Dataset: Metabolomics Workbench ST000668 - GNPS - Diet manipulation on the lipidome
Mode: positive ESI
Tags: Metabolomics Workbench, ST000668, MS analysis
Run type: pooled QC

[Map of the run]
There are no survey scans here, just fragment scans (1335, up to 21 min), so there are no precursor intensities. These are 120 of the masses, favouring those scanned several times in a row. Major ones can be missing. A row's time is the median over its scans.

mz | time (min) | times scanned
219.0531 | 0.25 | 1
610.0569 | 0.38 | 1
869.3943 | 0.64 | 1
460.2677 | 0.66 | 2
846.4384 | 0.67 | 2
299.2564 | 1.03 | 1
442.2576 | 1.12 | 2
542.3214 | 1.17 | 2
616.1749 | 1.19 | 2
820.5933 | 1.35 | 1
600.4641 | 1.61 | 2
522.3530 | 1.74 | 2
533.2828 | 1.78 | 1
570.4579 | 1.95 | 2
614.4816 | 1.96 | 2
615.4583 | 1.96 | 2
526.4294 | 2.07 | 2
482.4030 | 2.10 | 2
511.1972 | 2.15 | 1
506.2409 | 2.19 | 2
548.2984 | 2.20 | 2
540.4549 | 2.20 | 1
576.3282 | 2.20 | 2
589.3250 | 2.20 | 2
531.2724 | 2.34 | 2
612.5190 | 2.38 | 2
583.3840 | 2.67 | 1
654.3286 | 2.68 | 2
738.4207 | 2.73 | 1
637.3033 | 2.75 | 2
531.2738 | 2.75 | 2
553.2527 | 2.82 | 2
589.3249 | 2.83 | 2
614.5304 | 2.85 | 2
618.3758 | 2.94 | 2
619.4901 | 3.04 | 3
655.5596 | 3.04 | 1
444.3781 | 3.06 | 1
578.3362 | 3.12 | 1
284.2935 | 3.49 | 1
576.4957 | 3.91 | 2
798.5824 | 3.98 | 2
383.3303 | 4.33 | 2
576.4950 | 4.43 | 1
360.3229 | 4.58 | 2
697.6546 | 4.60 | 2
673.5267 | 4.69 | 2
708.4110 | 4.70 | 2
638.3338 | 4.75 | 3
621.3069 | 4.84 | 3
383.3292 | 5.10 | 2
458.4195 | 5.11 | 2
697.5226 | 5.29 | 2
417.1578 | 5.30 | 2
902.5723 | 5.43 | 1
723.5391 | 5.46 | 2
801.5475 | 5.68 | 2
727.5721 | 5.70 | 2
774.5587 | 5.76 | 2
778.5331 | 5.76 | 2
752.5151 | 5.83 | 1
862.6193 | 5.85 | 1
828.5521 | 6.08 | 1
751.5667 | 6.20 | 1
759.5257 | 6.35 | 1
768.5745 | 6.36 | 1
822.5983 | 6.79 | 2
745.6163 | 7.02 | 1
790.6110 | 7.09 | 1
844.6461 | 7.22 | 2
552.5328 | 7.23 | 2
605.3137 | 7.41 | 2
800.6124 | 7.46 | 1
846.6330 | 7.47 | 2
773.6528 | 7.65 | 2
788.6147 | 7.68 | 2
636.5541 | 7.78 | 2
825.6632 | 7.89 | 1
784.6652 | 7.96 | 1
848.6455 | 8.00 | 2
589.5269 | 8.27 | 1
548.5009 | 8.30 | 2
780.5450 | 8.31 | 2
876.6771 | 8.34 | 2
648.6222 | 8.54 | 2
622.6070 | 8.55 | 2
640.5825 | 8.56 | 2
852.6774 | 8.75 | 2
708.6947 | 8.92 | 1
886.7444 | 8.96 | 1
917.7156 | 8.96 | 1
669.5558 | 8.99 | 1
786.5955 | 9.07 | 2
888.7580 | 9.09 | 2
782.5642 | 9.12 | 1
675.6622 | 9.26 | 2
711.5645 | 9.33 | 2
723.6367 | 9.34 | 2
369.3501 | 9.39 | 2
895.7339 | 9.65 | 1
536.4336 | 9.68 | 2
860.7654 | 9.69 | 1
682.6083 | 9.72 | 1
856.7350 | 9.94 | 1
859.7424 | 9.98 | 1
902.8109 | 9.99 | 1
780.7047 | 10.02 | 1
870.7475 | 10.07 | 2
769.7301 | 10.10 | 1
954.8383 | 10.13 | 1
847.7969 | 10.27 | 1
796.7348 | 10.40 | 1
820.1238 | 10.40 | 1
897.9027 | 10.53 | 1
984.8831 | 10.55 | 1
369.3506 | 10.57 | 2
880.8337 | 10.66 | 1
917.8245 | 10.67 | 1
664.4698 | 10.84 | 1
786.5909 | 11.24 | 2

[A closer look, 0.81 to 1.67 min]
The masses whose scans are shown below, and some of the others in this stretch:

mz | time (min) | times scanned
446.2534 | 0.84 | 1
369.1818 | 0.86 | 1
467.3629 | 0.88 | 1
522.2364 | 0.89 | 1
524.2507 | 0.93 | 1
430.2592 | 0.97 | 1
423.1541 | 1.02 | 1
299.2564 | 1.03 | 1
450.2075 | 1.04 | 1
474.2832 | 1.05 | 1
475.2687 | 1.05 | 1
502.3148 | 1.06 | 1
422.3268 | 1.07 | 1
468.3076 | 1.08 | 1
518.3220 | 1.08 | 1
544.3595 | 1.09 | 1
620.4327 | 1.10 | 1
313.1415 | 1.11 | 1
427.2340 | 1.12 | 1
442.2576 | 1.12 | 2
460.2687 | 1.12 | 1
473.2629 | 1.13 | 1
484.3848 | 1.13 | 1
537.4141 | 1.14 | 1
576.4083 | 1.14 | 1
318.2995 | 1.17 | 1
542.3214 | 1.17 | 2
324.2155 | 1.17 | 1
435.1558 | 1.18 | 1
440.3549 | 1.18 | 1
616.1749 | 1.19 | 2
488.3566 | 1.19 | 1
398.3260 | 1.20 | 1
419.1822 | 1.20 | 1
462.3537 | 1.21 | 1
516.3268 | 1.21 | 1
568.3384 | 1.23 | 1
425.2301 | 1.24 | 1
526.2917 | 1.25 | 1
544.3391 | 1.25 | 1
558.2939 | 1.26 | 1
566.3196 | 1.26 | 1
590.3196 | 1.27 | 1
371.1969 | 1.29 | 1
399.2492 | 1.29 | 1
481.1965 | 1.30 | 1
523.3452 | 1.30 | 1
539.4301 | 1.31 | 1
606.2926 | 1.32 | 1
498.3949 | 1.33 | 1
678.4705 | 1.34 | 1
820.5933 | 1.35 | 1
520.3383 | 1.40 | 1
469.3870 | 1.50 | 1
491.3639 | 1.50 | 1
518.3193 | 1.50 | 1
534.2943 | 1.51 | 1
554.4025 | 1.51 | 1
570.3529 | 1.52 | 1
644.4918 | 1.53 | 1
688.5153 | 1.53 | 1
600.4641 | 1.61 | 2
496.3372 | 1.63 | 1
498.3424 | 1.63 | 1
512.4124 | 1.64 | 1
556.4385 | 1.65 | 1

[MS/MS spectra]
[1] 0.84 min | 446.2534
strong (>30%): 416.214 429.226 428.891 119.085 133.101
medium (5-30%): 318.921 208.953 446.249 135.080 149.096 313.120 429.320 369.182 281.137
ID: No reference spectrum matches. Formula: undetermined. Fragments with one fitting formula: 133.101 C10H13+, 119.085 C9H11+.

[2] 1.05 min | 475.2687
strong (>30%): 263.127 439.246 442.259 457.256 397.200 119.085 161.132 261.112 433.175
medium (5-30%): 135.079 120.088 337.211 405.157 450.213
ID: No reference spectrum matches. Formula: undetermined. Fragments with one fitting formula: 161.132 C12H17+, 119.085 C9H11+.

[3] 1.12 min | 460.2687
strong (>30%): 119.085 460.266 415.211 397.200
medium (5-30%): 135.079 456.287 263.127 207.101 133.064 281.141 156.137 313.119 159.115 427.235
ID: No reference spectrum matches. Formula: undetermined. Mass differences fit C2H7N to 415.211. Fragments with one fitting formula: 119.085 C9H11+.

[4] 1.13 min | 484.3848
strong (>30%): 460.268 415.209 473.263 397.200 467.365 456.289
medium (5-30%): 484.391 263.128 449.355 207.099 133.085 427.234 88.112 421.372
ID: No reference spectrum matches. Formula: undetermined. Fragments with one fitting formula: 88.112 C5H14N+.

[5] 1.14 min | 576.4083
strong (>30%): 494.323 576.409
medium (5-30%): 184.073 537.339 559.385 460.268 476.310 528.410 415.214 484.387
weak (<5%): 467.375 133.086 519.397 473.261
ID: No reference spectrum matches. Formula: undetermined. Mass differences fit NH3 to 559.385.

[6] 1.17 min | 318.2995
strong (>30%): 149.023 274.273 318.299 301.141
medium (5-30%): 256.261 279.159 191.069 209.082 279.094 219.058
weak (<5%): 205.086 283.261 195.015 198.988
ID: Ion C18H40NO3+, likely [M]+ of C18H40NO3; structure open.

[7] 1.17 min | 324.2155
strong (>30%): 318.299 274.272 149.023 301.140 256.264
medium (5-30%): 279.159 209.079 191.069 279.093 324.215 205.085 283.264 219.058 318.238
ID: Ion formula probably C18H30NO4+. Some main peaks are unassigned, so the spectrum may be mixed.

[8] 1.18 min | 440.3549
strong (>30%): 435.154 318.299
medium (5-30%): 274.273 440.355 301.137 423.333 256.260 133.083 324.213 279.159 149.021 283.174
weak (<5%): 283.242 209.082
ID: Ion formula probably C22H50NO7+. A better scan would help confirm this. Some main peaks are unassigned, so the spectrum may be mixed.

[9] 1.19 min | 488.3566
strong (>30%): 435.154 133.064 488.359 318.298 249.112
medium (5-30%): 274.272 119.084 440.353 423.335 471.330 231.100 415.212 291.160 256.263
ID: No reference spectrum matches. Formula: undetermined. Mass differences fit NH3 to 471.330, CH4S to 440.353.

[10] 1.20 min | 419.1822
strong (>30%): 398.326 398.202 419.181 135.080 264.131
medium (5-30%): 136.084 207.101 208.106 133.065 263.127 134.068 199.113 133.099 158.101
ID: Ion formula probably C24H28NaO5+. Some main peaks are unassigned, so the spectrum may be mixed.

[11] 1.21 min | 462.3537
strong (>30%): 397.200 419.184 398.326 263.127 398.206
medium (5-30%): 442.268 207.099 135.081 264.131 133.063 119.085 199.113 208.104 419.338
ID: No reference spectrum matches. Formula: undetermined. Fragments with one fitting formula: 135.081 C9H11O+, 119.085 C9H11+.

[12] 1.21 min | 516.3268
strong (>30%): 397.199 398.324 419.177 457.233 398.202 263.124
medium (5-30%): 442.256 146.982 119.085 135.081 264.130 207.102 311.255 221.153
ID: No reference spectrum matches. Formula: undetermined. Fragments with one fitting formula: 135.081 C9H11O+, 119.085 C9H11+.

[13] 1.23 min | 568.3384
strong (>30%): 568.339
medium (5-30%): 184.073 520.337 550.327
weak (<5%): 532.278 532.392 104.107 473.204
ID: Level 3: LPC 22:6 | C30H50NO7P | [M+H]+. The chain is known only by its carbons and double bonds.

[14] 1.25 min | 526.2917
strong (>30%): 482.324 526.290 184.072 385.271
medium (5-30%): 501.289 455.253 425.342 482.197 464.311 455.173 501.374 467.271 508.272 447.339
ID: Composition C27H45NO7P+; not identified further.

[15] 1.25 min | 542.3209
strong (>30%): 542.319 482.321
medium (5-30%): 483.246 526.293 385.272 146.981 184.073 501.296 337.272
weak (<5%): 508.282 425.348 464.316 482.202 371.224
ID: Ion formula probably C26H50NNaO7P+. Confidence 0.66. Likely class: Glycerophospholipids.

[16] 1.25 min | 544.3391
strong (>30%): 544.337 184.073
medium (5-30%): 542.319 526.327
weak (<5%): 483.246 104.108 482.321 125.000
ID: LPC 20:4, C28H50NO7P, [M+H]+; lysophosphatidylcholine by its class-specific fragments.

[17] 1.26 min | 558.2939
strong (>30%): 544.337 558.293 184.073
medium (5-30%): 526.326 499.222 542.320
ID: Ion formula probably C26H50KNO7P+. Some main peaks are unassigned, so the spectrum may be mixed.

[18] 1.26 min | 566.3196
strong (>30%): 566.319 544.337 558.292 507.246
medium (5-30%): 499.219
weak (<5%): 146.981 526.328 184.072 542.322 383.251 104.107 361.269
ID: Elutes with scan 16, and the two masses fit one molecule, C28H50NO7P, as [M+H]+ there and [M+Na]+ here. So this ion is probably C28H50NNaO7P+.

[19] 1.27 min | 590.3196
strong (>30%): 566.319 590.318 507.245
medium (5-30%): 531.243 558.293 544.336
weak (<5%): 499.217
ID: Elutes with scan 13, and together they fit one molecule, C30H50NO7P, as [M+H]+ there and [M+Na]+ here. The ion is then C30H50NNaO7P+.

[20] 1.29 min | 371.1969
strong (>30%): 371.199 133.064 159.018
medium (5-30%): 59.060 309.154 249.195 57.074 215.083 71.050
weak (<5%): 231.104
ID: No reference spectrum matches. Formula: undetermined. Fragments with one fitting formula: 71.050 C4H7O+, 59.060 C2H7N2+.

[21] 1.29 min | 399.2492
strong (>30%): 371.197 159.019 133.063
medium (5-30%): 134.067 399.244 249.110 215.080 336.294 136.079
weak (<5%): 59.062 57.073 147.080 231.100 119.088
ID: Ion formula probably C23H36NaO4+. A better scan would help confirm this.

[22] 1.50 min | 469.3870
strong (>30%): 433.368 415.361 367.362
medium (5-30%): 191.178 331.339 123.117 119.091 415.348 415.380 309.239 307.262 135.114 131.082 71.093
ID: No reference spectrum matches. Formula: undetermined. Mass differences fit 2 H2O to 433.368. Fragments with one fitting formula: 123.117 C9H15+.

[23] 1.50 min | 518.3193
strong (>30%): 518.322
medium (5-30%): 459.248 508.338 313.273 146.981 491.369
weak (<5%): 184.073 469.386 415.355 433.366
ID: A weak lead: LPC 16:0, C24H50NO7P, [M+Na]+. Confidence 0.60.

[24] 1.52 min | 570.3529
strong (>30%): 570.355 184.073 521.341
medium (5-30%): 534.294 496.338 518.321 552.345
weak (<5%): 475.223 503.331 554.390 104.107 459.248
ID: Fragments are those of a lysophosphatidylcholine. Mass fits LPC 22:5, C30H52NO7P, as [M+H]+.

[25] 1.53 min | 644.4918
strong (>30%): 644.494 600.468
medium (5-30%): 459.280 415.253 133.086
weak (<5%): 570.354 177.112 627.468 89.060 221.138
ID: Ion C32H70NO11+, likely [M+NH4]+ of C32H66O11; structure open. Confidence 0.80.
Chance of each structure for C32H66O11 [M+NH4]+:
CCCCCCCCCCCCOCCOCCOCCOCCOCCOCCOCCOCCOCCOCCO 0.49
other 0.51

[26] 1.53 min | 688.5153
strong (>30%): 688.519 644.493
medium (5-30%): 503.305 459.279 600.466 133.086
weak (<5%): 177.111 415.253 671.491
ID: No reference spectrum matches. Ranked ion formulas (unconfirmed): C38H74NO7S+ 0.11.

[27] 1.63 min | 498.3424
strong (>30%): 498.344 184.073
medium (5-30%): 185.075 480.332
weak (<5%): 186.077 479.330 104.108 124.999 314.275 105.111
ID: Ion formula probably C24H51NO7P+. What was isolated is the M+2 isotope of that ion. Confidence 0.67.

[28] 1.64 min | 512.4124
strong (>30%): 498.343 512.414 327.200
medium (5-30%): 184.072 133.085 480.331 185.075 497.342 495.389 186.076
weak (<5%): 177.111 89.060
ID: Ion C26H58NO8+, likely [M+NH4]+ of C26H54O8; structure open.

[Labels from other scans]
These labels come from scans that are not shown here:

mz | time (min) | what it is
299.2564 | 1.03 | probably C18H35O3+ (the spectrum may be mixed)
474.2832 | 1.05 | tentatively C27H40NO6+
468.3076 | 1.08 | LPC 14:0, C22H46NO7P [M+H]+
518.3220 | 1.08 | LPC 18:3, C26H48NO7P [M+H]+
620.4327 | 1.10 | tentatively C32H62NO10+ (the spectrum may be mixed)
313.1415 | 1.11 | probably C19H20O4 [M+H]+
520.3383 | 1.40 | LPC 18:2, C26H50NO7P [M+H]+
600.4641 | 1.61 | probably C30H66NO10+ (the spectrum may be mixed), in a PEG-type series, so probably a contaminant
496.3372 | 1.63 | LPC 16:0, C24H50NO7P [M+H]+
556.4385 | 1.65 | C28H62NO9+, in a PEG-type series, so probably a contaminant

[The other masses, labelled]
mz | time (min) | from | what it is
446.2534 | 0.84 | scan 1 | not assigned
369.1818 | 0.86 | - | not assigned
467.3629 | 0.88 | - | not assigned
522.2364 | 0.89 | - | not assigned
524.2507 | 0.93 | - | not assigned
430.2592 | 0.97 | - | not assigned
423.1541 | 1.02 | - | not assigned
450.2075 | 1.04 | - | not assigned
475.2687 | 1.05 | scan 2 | not assigned
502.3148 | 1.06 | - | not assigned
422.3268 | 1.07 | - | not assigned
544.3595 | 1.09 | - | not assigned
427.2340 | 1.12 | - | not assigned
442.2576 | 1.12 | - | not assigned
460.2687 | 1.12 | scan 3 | not assigned
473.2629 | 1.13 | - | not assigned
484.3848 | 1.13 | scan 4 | not assigned
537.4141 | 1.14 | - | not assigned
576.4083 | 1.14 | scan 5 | not assigned
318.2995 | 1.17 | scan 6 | probably C18H40NO3 [M]+
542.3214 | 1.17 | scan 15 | tentatively C26H50NNaO7P+
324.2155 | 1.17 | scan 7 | tentatively C18H30NO4+ (the spectrum may be mixed)
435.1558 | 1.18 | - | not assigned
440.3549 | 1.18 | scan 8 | tentatively C22H50NO7+ (the spectrum may be mixed)
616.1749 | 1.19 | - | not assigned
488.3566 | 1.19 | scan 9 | not assigned
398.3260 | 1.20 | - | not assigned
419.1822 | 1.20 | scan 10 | tentatively C24H28NaO5+ (the spectrum may be mixed)
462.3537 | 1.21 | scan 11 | not assigned
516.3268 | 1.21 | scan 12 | not assigned
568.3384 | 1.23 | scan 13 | LPC 22:6, C30H50NO7P [M+H]+
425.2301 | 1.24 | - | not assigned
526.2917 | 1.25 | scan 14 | probably C27H45NO7P+
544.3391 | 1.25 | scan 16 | LPC 20:4, C28H50NO7P [M+H]+
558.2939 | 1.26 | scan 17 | tentatively C26H50KNO7P+ (the spectrum may be mixed)
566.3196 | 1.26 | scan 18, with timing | probably [M+Na]+ of the molecule that gives 544.3391 (LPC 20:4)
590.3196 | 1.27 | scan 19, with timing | probably [M+Na]+ of the molecule that gives 568.3384 (LPC 22:6)
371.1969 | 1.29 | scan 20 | not assigned
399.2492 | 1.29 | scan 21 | tentatively C23H36NaO4+
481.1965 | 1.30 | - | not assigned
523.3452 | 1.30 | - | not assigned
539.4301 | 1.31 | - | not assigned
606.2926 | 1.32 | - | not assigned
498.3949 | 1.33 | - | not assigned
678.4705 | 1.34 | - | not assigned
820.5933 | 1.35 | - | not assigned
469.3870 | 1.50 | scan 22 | not assigned
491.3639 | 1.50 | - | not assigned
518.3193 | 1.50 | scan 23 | tentatively LPC 16:0, C24H50NO7P [M+Na]+
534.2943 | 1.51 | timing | probably [M+K]+ of the molecule that gives 518.3193 (tentatively LPC 16:0)
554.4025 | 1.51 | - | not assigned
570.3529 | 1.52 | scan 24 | LPC 22:5, C30H52NO7P [M+H]+
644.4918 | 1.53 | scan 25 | probably C32H66O11 [M+NH4]+, in a PEG-type series, so probably a contaminant
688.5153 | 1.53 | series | likely a PEG-type polymer or detergent, in a series 44.026 Da apart in neutral mass
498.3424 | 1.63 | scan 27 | perhaps an isotope peak of C24H51NO7P+
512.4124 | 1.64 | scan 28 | probably C26H54O8 [M+NH4]+, in a PEG-type series, so probably a contaminant

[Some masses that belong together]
- At 1.23 min, 2 masses probably come from one molecule, LPC 22:6 (C30H50NO7P): 568.3384 [M+H]+ and 590.3196 [M+Na]+.
- At 1.25 min, 2 masses probably come from one molecule, LPC 20:4 (C28H50NO7P): 544.3391 [M+H]+ and 566.3196 [M+Na]+.
- At 1.50 min, 2 masses probably come from one molecule, tentatively LPC 16:0 (C24H50NO7P): 518.3193 [M+Na]+ and 534.2943 [M+K]+.